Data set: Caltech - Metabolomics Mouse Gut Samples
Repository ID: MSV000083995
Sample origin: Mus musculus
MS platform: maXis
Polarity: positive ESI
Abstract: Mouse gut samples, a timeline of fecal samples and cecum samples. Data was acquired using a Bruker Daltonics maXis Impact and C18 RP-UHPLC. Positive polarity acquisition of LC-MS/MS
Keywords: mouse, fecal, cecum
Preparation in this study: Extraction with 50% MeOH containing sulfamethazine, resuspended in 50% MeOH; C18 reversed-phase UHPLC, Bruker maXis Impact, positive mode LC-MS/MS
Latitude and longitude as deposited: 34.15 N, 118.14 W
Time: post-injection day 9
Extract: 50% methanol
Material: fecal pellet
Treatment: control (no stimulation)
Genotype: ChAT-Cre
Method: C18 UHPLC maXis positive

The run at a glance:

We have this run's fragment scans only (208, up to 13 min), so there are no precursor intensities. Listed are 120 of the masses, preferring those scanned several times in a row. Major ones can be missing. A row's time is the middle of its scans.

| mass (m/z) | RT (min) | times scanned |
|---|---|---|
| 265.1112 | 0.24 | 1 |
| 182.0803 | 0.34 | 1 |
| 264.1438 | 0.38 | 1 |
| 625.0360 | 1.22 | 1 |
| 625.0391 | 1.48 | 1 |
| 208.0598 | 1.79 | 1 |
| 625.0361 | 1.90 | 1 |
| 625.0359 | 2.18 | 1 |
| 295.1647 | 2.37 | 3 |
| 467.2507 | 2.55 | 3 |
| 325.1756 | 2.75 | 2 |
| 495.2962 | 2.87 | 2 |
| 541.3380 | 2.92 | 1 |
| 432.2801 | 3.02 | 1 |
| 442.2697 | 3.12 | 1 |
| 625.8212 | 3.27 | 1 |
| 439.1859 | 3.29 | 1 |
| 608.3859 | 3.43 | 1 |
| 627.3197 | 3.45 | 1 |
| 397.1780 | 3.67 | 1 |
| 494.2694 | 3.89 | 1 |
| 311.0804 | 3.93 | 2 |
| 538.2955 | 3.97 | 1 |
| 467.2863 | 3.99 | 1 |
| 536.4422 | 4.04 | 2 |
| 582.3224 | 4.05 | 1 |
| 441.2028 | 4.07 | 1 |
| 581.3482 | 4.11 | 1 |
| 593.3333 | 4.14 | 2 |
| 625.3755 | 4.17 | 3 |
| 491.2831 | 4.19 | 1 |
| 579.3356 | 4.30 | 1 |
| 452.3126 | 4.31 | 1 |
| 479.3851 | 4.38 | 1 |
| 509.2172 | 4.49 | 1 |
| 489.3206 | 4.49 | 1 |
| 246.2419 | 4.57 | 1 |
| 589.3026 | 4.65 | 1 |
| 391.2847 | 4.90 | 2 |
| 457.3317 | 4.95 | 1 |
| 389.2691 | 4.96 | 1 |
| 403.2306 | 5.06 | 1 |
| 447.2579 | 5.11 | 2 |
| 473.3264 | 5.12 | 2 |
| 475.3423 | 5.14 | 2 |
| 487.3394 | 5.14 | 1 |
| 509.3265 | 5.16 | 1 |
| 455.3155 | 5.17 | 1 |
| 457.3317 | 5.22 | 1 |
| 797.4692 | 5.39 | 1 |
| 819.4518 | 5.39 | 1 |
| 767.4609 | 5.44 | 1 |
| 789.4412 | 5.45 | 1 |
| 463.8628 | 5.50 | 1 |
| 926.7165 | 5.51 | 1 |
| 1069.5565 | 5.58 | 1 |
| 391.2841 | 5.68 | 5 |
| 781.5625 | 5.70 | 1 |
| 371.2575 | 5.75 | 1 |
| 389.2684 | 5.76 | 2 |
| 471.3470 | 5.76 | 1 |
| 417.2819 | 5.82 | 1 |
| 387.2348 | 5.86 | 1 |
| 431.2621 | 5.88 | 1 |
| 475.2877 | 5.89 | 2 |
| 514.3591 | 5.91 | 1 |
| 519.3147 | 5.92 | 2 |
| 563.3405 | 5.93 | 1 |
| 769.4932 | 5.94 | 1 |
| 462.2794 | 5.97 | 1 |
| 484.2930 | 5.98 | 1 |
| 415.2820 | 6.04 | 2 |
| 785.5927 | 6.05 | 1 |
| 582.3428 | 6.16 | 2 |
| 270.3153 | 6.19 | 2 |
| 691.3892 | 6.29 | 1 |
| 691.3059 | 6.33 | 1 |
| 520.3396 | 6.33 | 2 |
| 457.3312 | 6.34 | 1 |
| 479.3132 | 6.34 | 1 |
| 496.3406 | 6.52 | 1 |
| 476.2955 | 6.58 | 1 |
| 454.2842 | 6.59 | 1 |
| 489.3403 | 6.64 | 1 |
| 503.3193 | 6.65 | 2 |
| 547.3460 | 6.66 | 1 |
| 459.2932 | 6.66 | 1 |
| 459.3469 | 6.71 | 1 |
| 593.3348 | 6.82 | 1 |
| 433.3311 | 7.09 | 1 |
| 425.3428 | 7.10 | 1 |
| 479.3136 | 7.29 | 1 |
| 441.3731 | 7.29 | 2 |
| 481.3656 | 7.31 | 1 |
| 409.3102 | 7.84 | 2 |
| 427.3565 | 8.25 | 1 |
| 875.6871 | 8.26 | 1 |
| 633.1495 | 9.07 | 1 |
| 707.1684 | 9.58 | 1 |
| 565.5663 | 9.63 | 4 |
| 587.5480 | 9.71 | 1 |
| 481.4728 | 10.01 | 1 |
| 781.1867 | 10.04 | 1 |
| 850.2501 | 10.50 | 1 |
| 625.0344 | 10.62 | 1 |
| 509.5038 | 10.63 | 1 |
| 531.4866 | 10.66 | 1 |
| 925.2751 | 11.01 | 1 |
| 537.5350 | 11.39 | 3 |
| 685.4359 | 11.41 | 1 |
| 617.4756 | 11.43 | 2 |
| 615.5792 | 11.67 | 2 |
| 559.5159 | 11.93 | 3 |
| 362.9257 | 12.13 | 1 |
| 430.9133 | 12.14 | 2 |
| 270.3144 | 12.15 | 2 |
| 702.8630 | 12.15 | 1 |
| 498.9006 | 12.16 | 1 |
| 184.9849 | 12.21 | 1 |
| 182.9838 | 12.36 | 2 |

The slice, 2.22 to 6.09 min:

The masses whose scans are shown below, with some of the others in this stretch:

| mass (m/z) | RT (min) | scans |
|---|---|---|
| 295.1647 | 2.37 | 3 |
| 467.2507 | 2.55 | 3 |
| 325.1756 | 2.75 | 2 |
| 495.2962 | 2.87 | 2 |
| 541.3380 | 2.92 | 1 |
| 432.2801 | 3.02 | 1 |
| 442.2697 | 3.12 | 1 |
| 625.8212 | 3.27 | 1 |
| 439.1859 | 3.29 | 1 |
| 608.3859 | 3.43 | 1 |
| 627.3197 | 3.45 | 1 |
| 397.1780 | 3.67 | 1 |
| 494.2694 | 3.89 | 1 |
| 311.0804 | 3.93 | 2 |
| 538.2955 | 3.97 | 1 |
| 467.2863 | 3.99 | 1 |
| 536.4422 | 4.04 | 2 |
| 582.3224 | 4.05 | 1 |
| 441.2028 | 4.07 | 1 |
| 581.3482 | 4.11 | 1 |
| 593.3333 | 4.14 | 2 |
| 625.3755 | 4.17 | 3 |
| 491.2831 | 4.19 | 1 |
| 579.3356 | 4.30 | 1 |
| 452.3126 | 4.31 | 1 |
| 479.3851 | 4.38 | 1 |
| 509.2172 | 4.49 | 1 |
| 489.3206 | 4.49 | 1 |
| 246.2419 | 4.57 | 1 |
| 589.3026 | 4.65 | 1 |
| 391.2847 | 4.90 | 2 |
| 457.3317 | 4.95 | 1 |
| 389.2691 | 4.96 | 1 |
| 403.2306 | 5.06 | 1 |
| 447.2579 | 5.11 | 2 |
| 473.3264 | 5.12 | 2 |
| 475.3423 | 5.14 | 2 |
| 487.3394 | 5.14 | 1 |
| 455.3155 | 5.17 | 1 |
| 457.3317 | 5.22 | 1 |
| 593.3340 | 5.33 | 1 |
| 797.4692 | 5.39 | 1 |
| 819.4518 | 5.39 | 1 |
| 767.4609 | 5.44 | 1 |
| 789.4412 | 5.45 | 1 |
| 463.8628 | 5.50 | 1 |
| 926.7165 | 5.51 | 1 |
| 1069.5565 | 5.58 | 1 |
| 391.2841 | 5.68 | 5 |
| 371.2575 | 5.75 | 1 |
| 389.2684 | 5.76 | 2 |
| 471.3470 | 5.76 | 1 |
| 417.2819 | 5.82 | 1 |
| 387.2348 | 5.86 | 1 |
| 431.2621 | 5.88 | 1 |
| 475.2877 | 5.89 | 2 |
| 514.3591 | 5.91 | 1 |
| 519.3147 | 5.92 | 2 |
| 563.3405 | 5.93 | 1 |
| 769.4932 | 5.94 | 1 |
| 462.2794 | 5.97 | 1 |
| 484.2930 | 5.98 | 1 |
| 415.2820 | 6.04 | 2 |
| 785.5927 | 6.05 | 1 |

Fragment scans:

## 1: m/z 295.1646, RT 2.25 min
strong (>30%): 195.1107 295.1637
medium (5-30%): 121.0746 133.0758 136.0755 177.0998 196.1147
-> Ion formula probably C15H23N2O4+.
Peak formulas, by exact mass:
  295.1637 = C15H23N2O4+ (precursor)
  195.1107 = C10H15N2O2+
  136.0755 = C8H10NO+
  133.0758 = C8H9N2+
  121.0746 = C7H9N2+

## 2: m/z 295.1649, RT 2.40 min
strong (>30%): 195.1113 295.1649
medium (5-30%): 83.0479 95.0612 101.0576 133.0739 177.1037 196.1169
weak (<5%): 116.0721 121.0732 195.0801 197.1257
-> Composition C15H23N2O4+; not identified further. This scan alone may not settle the call.
Peak formulas, by exact mass:
  295.1649 = C15H23N2O4+ (precursor)
  195.1113 = C10H15N2O2+
  195.0801 = C14H11O+
  83.0479 = C5H7O+

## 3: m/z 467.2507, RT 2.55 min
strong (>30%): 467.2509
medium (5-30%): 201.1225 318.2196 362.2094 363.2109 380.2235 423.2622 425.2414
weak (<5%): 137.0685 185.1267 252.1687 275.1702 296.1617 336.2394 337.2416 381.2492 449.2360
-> Ion formula probably C22H35N4O7+.

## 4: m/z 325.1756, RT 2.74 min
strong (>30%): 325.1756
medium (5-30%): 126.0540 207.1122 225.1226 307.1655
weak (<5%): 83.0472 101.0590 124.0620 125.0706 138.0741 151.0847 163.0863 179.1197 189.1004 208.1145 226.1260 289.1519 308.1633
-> Likely formula C16H24N2O5 ([M+H]+, ion C16H25N2O5+). This scan alone may not settle the call.
Chance of each structure for C16H24N2O5 [M+H]+:
  Z-DAP(BOC)-OL, CC(C)(C)OC(=O)NCC(CO)NC(=O)OCc1ccccc1, p=9%
  CC(C)(C)OC(=O)NC(CO)CNC(=O)OCc1ccccc1, p=6%
  none of these, p=85%
Peak formulas, by exact mass:
  325.1756 = C16H25N2O5+ (precursor)
  307.1655 = C16H23N2O4+ (loss of H2O)
  225.1226 = C11H17N2O3+
  207.1122 = C11H15N2O2+
  189.1004 = C11H13N2O+
  163.0863 = C9H11N2O+
  126.0540 = C6H8NO2+
  125.0706 = C6H9N2O+
  101.0590 = C5H9O2+

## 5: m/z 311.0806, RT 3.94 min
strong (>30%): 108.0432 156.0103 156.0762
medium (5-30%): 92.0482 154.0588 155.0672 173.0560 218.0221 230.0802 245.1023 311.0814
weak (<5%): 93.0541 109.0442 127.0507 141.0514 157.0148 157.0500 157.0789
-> [M+H]+ of C12H14N4O4S, probably Sulfadimethoxine, COc1cc(NS(=O)(=O)c2ccc(N)cc2)nc(OC)n1.
Chance of each structure for C12H14N4O4S [M+H]+:
  Sulfadimethoxine, COc1cc(NS(=O)(=O)c2ccc(N)cc2)nc(OC)n1, p=79%
  sulphamoprine, COc1cc(OC)nc(NS(=O)(=O)c2ccc(N)cc2)n1, p=9%
  Sulfadoxine, COc1ncnc(NS(=O)(=O)c2ccc(N)cc2)c1OC, p=5%
  none of these, p=7%
Peak formulas, by exact mass:
  311.0814 = C12H15N4O4S+ (precursor)
  245.1023 = C12H13N4O2+ (loss of H2O2S)
  218.0221 = C6H8N3O4S+ (loss of C6H7N)
  156.0762 = C6H10N3O2+
  156.0103 = C6H6NO2S+
  108.0432 = C6H6NO+
  92.0482 = C6H6N+

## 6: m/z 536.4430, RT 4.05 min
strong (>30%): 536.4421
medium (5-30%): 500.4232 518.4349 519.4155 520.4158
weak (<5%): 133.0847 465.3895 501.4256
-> Composition C31H58N3O4+; not identified further. This scan alone may not settle the call.

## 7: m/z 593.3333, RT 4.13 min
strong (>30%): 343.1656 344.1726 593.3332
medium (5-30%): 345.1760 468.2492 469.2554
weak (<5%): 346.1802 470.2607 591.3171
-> Likely formula C33H44N4O6 ([M+H]+, ion C33H45N4O6+). Class: Tetrapyrroles and derivatives.
Chance of each structure for C33H44N4O6 [M+H]+:
  CCC1=C(C)C(Cc2[nH]c(C=C3N=C(CC4NC(=O)C(C)C4CC)C(C)=C3CCC(=O)O)c(CCC(=O)O)c2C)NC1=O (in silico), p=16%
  none of these, p=84%
Peak formulas, by exact mass:
  593.3332 = C33H45N4O6+ (precursor)
  469.2554 = C28H37O6+
  344.1726 = C22H22N3O+

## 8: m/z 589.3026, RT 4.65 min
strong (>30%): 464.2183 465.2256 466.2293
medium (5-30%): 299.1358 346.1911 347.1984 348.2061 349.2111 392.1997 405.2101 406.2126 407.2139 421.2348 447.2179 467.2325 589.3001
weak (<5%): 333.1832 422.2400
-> Likely formula C33H40N4O6 ([M+H]+, ion C33H41N4O6+).
Chance of each structure for C33H40N4O6 [M+H]+:
  CC=C1C(=CC2=NC(=Cc3[nH]c(CC4NC(=O)C(CC)=C4C)c(C)c3CCC(=O)O)C(CCC(=O)O)=C2C)NC(=O)C1C (in silico), p=13%
  none of these, p=87%
Peak formulas, by exact mass:
  589.3001 = C33H41N4O6+ (precursor)
  466.2293 = C26H32N3O5+
  465.2256 = C28H33O6+
  405.2101 = C20H29N4O5+
  392.1997 = C28H26NO+
  348.2061 = C22H26N3O+
  347.1984 = C24H27O2+
  333.1832 = C23H25O2+
  299.1358 = C17H19N2O3+

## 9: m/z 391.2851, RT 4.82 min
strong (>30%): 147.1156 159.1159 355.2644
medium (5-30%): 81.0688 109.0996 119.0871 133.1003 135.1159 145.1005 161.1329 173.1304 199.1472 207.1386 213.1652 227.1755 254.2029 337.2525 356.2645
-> Likely formula C24H38O4 ([M+H]+, ion C24H39O4+). Class: Steroids and steroid derivatives.
Chance of each structure:
  CC(CCC(=O)O)C1CCC2C3CC(=O)C4CC(O)CCC4(C)C3CCC12C as [M+H]+, p=16%
  3beta,7beta-Dihydroxychol-5-en-24-oic Acid, CC(CCC(=O)O)C1CCC2C3C(O)C=C4CC(O)CCC4(C)C3CCC12C as [M+H]+, p=6%
  Muricholic acid, CC(CCC(=O)O)C1CCC2C3C(O)C(O)C4CC(O)CCC4(C)C3CCC12C as [M+H-H2O]+, p=4%
  12alpha-hydroxy-3-oxo-5beta-cholan-24-oate, CC(CCC(=O)O)C1CCC2C3CCC4CC(=O)CCC4(C)C3CC(O)C12C as [M+H]+, p=4%
  none of these, p=70%
Peak formulas, by exact mass:
  337.2525 = C24H33O+ (loss of 3 H2O)
  254.2029 = C19H26+•
  199.1472 = C15H19+
  173.1304 = C13H17+
  159.1159 = C12H15+
  147.1156 = C11H15+
  145.1005 = C11H13+
  135.1159 = C10H15+
  133.1003 = C10H13+
  109.0996 = C8H13+
  81.0688 = C6H9+

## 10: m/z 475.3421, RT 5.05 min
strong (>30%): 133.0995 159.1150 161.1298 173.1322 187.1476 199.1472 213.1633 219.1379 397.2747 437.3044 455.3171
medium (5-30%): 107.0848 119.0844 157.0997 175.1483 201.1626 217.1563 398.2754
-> Ion formula probably C29H47O5+.
Peak formulas, by exact mass:
  219.1379 = C14H19O2+
  217.1563 = C15H21O+
  213.1633 = C16H21+
  201.1626 = C15H21+
  199.1472 = C15H19+
  187.1476 = C14H19+
  175.1483 = C13H19+
  173.1322 = C13H17+
  159.1150 = C12H15+
  157.0997 = C12H13+
  133.0995 = C10H13+
  119.0844 = C9H11+
  107.0848 = C8H11+

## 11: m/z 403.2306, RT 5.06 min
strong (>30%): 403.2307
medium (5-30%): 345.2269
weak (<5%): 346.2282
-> Ion formula probably C18H36NaO8+.
Peak formulas, by exact mass:
  403.2307 = C18H36NaO8+ (precursor)
  345.2269 = C18H33O6+

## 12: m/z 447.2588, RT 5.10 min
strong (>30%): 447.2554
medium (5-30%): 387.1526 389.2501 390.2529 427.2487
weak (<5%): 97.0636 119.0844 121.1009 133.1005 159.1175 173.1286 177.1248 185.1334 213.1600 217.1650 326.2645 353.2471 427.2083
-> Neutral losses: HF to 427.2487. By mass alone: 133.1005 C10H13+, 121.1009 C9H13+, 119.0844 C9H11+.

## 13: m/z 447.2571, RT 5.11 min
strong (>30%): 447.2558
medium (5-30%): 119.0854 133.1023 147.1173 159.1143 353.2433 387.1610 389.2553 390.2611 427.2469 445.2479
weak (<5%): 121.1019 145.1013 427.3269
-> Neutral losses: HF to 427.2469. By mass alone: 145.1013 C11H13+, 119.0854 C9H11+.

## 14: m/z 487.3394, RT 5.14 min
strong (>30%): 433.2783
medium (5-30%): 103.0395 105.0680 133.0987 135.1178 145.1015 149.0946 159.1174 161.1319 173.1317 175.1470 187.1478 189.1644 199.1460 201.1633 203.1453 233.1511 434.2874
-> By mass alone: 173.1317 C13H17+, 161.1319 C12H17+.

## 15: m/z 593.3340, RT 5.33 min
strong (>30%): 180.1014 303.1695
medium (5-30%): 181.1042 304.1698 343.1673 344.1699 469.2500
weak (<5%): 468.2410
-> [M+H]+ of C33H44N4O6; best candidate, uncertain: Urobilinogen, CCC1=C(C)C(Cc2[nH]c(Cc3[nH]c(CC4NC(=O)C(C)=C4CC)c(C)c3CCC(=O)O)c(CCC(=O)O)c2C)NC1=O.
Chance of each structure for C33H44N4O6 [M+H]+:
  Urobilinogen, CCC1=C(C)C(Cc2[nH]c(Cc3[nH]c(CC4NC(=O)C(C)=C4CC)c(C)c3CCC(=O)O)c(CCC(=O)O)c2C)NC1=O, p=65%
  CCC1=C(C)C(Cc2[nH]c(Cc3[nH]c(CC4NC(=O)C(CC)=C4C)c(C)c3CCC(=O)O)c(CCC(=O)O)c2C)NC1=O, p=6%
  none of these, p=29%
Peak formulas, by exact mass:
  343.1673 = C24H23O2+
  304.1698 = C21H22NO+
  303.1695 = C17H23N2O3+
  180.1014 = C10H14NO2+

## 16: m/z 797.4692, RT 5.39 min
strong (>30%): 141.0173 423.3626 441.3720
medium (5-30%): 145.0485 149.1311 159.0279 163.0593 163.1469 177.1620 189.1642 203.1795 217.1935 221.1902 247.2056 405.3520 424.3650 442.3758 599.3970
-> Tentatively Soyasaponin III, CC1(C)CC(O)C2(C)CCC3(C)C(=CCC4C5(C)CCC(OC6OC(C(=O)O)C(O)C(O)C6OC6OC(CO)C(O)C(O)C6O)C(C)(CO)C5CCC43C)C2C1 or a related isomer (C42H68O14, [M+H]+).
Peak formulas, by exact mass:
  599.3970 = C29H59O12+
  441.3720 = C30H49O2+
  423.3626 = C30H47O+
  405.3520 = C30H45+
  247.2056 = C17H27O+
  221.1902 = C15H25O+
  217.1935 = C16H25+
  203.1795 = C15H23+
  177.1620 = C13H21+
  163.1469 = C12H19+
  163.0593 = C6H11O5+
  159.0279 = C6H7O5+
  149.1311 = C11H17+
  145.0485 = C6H9O4+
  141.0173 = C6H5O4+

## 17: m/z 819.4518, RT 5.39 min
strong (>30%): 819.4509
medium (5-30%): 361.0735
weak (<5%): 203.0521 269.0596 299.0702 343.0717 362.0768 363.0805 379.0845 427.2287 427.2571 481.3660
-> Appears at about the same time as scan 16, and the two masses fit one molecule, C42H68O14, as [M+H]+ there and [M+Na]+ here. Tentatively Soyasaponin III, CC1(C)CC(O)C2(C)CCC3(C)C(=CCC4C5(C)CCC(OC6OC(C(=O)O)C(O)C(O)C6OC6OC(CO)C(O)C(O)C6O)C(C)(CO)C5CCC43C)C2C1 or a related isomer (C42H68O14, [M+Na]+).
Peak formulas, by exact mass:
  819.4509 = C42H68NaO14+ (precursor)
  481.3660 = C32H49O3+
  203.0521 = C6H12NaO6+

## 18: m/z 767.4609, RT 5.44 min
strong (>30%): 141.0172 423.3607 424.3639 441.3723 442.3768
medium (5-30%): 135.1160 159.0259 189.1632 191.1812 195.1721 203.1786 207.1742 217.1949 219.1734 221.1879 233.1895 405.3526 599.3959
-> Likely Soyasaponin IV, CC1(C)CC(O)C2(C)CCC3(C)C(=CCC4C5(C)CCC(OC6OC(C(=O)O)C(O)C(O)C6OC6OCC(O)C(O)C6O)C(C)(CO)C5CCC43C)C2C1 or a close isomer (C41H66O13, [M+H]+).
Chance of each structure for C41H66O13 [M+H]+:
  Soyasaponin IV, CC1(C)CC(O)C2(C)CCC3(C)C(=CCC4C5(C)CCC(OC6OC(C(=O)O)C(O)C(O)C6OC6OCC(O)C(O)C6O)C(C)(CO)C5CCC43C)C2C1, p=31%
  CC1(C)CC(O)C2(C)CCC3(C)C(=CCC4C5(C)CCC(OC6OC(C(=O)O)C(O)C(O)C6OC6OC(CO)C(O)C6O)C(C)(CO)C5CCC43C)C2C1, p=5%
  none of these, p=64%
Peak formulas, by exact mass:
  599.3959 = C29H59O12+
  441.3723 = C30H49O2+
  423.3607 = C30H47O+
  405.3526 = C23H49O5+
  233.1895 = C16H25O+
  221.1879 = C15H25O+
  219.1734 = C15H23O+
  217.1949 = C16H25+
  207.1742 = C14H23O+
  203.1786 = C15H23+
  195.1721 = C13H23O+
  189.1632 = C14H21+
  141.0172 = C6H5O4+
  135.1160 = C10H15+

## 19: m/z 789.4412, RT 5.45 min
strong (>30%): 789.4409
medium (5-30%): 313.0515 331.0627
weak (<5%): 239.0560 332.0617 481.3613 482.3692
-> Comes out with scan 18, and the two masses fit one molecule, C41H66O13, as [M+H]+ there and [M+Na]+ here. Likely Soyasaponin IV, CC1(C)CC(O)C2(C)CCC3(C)C(=CCC4C5(C)CCC(OC6OC(C(=O)O)C(O)C(O)C6OC6OCC(O)C(O)C6O)C(C)(CO)C5CCC43C)C2C1 or a close isomer (C41H66O13, [M+Na]+).
Chance of each structure for C41H66O13 [M+Na]+:
  Soyasaponin IV, CC1(C)CC(O)C2(C)CCC3(C)C(=CCC4C5(C)CCC(OC6OC(C(=O)O)C(O)C(O)C6OC6OCC(O)C(O)C6O)C(C)(CO)C5CCC43C)C2C1, p=23%
  none of these, p=77%
Peak formulas, by exact mass:
  789.4409 = C41H66NaO13+ (precursor)
  481.3613 = C30H50NaO3+

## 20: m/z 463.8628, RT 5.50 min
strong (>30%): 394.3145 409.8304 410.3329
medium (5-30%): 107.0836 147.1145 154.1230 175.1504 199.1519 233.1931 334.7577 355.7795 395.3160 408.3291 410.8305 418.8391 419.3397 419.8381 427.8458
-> Neutral losses: CH3NO to 418.8391, 3 H2O to 409.8304.

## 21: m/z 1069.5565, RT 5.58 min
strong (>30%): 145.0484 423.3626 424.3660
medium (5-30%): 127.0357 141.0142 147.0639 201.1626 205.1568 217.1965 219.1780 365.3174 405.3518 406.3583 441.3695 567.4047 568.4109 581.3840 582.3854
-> Likely Soyasaponin bg, CC1=C(O)C(=O)CC(OC2CC(C)(C)CC3C4=CCC5C6(C)CCC(OC7OC(C(=O)O)C(O)C(O)C7OC7OC(CO)C(O)C(O)C7OC7OC(C)C(O)C(O)C7O)C(C)(CO)C6CCC5(C)C4(C)CCC23C)O1 or a close isomer (C54H84O21, [M+H]+).
Peak formulas, by exact mass:
  441.3695 = C30H49O2+
  423.3626 = C30H47O+
  405.3518 = C30H45+
  365.3174 = C27H41+
  205.1568 = C14H21O+
  201.1626 = C15H21+
  147.0639 = C6H11O4+
  145.0484 = C6H9O4+

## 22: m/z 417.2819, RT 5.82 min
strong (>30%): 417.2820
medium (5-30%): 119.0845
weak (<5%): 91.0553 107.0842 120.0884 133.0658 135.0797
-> By mass alone: 119.0845 C9H11+, 107.0842 C8H11+.

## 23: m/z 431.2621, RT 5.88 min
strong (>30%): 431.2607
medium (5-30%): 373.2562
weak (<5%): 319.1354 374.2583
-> Ion formula probably C20H40NaO8+. This scan alone may not settle the call.

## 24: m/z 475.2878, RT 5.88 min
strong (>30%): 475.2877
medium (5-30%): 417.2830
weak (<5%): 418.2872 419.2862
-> Likely formula C22H44O9 ([M+Na]+, ion C22H44NaO9+). This scan alone may not settle the call.
Chance of each structure for C22H44O9 [M+Na]+:
  CCCCCCCCOCCOCCOCCOCCOCCOCCOCC(=O)O, p=33%
  none of these, p=67%
Peak formulas, by exact mass:
  475.2877 = C22H44NaO9+ (precursor)
  417.2830 = C22H41O7+

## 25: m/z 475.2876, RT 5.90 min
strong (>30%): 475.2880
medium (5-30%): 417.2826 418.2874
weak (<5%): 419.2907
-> [M+Na]+ of C22H44O9; best candidate, uncertain: CCCCCCCCOCCOCCOCCOCCOCCOCCOCC(=O)O. This scan alone may not settle the call.
Chance of each structure for C22H44O9 [M+Na]+:
  CCCCCCCCOCCOCCOCCOCCOCCOCCOCC(=O)O, p=57%
  none of these, p=43%

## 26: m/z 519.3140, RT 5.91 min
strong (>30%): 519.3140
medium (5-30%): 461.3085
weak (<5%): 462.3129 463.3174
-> [M+Na]+ of C24H48O10; best candidate, uncertain: CCCCCCCCOCCOCCOCCOCCOCCOCCOCCOCC(=O)O. Class: Carboxylic acids and derivatives.
Chance of each structure for C24H48O10 [M+Na]+:
  CCCCCCCCOCCOCCOCCOCCOCCOCCOCCOCC(=O)O, p=60%
  none of these, p=40%

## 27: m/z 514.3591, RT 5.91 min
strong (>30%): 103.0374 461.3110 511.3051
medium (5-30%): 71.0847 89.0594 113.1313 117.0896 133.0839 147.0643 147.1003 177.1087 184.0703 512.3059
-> Elutes with scan 26, and the two masses fit one molecule, C24H48O10, as [M+Na]+ there and [M+NH4]+ here. [M+NH4]+ of C24H48O10; best candidate, uncertain: CCCCCCCCOCCOCCOCCOCCOCCOCCOCCOCC(=O)O. Another ion of the same compound would help confirm this.
Peak formulas, by exact mass:
  461.3110 = C24H45O8+ (loss of 2 H2O + NH3)
  147.1003 = C7H15O3+
  147.0643 = C6H11O4+
  117.0896 = C6H13O2+
  113.1313 = C8H17+
  103.0374 = C4H7O3+
  89.0594 = C4H9O2+
  71.0847 = C5H11+

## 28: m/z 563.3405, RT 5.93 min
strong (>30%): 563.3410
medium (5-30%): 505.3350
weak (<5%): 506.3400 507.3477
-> [M+Na]+ of C26H52O11; best candidate, uncertain: CCCCCCCCOCCOCCOCCOCCOCCOCCOCCOCCOCC(=O)O. This scan alone may not settle the call.
Chance of each structure for C26H52O11 [M+Na]+:
  CCCCCCCCOCCOCCOCCOCCOCCOCCOCCOCCOCC(=O)O, p=60%
  none of these, p=40%

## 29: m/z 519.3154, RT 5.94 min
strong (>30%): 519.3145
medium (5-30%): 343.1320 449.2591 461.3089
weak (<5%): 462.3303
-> Ion formula probably C24H48NaO10+. This scan alone may not settle the call.

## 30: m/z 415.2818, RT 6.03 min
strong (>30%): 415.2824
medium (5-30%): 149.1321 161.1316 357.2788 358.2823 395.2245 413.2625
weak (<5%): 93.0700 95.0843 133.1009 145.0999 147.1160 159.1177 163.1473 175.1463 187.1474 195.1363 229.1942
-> Composition C24H40NaO4+; not identified further.
Peak formulas, by exact mass:
  415.2824 = C24H40NaO4+ (precursor)
  357.2788 = C24H37O2+
  229.1942 = C17H25+
  195.1363 = C12H19O2+
  187.1474 = C14H19+
  175.1463 = C13H19+
  163.1473 = C12H19+
  161.1316 = C12H17+
  149.1321 = C11H17+
  147.1160 = C11H15+
  145.0999 = C11H13+
  133.1009 = C10H13+
  95.0843 = C7H11+
  93.0700 = C7H9+

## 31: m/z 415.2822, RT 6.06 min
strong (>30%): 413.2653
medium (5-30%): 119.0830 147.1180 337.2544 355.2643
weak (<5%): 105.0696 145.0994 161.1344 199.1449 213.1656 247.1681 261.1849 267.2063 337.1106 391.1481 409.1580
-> Composition C24H40NaO4+; not identified further.

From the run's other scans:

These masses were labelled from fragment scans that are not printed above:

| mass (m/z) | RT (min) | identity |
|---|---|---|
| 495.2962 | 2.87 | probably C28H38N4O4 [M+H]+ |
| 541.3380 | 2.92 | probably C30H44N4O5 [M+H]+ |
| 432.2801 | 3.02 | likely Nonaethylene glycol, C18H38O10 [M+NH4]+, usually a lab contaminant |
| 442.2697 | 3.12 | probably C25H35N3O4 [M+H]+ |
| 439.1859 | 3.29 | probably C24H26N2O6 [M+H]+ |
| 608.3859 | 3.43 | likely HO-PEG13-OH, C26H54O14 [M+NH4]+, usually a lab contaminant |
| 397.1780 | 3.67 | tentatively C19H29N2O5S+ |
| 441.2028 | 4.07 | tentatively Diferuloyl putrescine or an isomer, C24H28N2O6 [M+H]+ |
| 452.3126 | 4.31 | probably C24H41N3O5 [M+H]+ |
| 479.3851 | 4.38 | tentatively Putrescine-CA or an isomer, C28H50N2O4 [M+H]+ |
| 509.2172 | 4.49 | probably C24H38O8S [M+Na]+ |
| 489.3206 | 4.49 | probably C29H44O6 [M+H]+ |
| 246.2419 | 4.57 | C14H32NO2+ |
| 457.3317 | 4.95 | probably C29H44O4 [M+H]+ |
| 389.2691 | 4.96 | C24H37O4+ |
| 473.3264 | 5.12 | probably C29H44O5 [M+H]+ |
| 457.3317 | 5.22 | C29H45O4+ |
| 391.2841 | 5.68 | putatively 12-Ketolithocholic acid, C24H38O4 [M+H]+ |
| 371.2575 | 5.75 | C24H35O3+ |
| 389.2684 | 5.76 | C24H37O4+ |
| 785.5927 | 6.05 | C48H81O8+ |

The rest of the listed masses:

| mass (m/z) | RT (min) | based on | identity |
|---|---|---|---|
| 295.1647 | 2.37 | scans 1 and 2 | tentatively C15H23N2O4+ |
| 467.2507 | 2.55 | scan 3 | tentatively C22H35N4O7+ |
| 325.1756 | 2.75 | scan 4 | probably C16H24N2O5 [M+H]+ |
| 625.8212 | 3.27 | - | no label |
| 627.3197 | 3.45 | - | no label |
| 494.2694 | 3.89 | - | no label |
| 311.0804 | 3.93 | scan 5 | likely Sulfadimethoxine, C12H14N4O4S [M+H]+, often an added standard |
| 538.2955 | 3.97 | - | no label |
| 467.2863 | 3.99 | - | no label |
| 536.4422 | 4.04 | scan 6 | probably C31H58N3O4+ |
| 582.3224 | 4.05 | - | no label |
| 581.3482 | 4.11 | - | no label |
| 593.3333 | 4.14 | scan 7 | probably C33H44N4O6 [M+H]+ |
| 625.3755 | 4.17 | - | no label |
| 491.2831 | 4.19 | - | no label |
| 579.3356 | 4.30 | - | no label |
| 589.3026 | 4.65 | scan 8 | probably C33H40N4O6 [M+H]+ |
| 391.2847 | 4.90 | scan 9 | probably C24H38O4 [M+H]+ |
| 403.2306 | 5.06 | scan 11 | tentatively C18H36NaO8+ |
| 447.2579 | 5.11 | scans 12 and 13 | no label |
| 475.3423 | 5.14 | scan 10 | tentatively C29H47O5+ |
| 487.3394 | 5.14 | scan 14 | no label |
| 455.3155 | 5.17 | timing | probably [M+H-H2O]+ of the molecule that gives 473.3264 (C29H44O5) |
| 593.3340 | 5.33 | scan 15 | tentatively Urobilinogen, C33H44N4O6 [M+H]+ |
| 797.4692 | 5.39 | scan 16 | tentatively Soyasaponin III or an isomer, C42H68O14 [M+H]+ |
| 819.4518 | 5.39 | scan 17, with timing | probably [M+Na]+ of the molecule that gives 797.4692 (tentatively Soyasaponin III or an isomer) |
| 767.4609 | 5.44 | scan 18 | likely Soyasaponin IV or an isomer, C41H66O13 [M+H]+ |
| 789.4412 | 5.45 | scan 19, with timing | probably [M+Na]+ of the molecule that gives 767.4609 (likely Soyasaponin IV or an isomer) |
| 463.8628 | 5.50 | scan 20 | no label |
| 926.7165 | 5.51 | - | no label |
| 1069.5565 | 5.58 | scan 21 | likely Soyasaponin bg or an isomer, C54H84O21 [M+H]+ |
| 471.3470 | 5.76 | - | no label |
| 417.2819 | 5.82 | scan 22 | no label |
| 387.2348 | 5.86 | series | probably a PEG-type polymer or detergent, in a series with steps of C2H4O |
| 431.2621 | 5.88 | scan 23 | tentatively C20H40NaO8+, in a PEG-type series, so probably a contaminant |
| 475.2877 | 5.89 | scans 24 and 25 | tentatively CCCCCCCCOCCOCCOCCOCCOCCOCCOCC(=O)O, C22H44O9 [M+Na]+, usually a lab contaminant |
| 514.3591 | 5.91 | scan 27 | tentatively CCCCCCCCOCCOCCOCCOCCOCCOCCOCCOCC(=O)O, C24H48O10 [M+NH4]+, usually a lab contaminant |
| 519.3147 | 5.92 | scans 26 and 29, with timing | probably [M+Na]+ of the molecule that gives 514.3591 (tentatively CCCCCCCCOCCOCCOCCOCCOCCOCCOCCOCC(=O)O), usually a lab contaminant |
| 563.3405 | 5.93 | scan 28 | tentatively CCCCCCCCOCCOCCOCCOCCOCCOCCOCCOCCOCC(=O)O, C26H52O11 [M+Na]+, usually a lab contaminant |
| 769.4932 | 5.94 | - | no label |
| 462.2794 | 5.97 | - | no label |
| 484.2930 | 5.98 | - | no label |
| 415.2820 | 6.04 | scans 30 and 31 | C24H40NaO4+ |

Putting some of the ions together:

- At 5.12 min, 2 masses probably come from one molecule, C29H44O5: 473.3264 [M+H]+ and 455.3155 [M+H-H2O]+.
- At 5.39 min, 2 masses probably come from one molecule, tentatively Soyasaponin III or an isomer (C42H68O14): 797.4692 [M+H]+ and 819.4518 [M+Na]+.
- At 5.44 min, 2 masses probably come from one molecule, likely Soyasaponin IV or an isomer (C41H66O13): 767.4609 [M+H]+ and 789.4412 [M+Na]+.
- At 5.91 min, 2 masses probably come from one molecule, tentatively CCCCCCCCOCCOCCOCCOCCOCCOCCOCCOCC(=O)O (C24H48O10), usually a lab contaminant: 514.3591 [M+NH4]+ and 519.3147 [M+Na]+.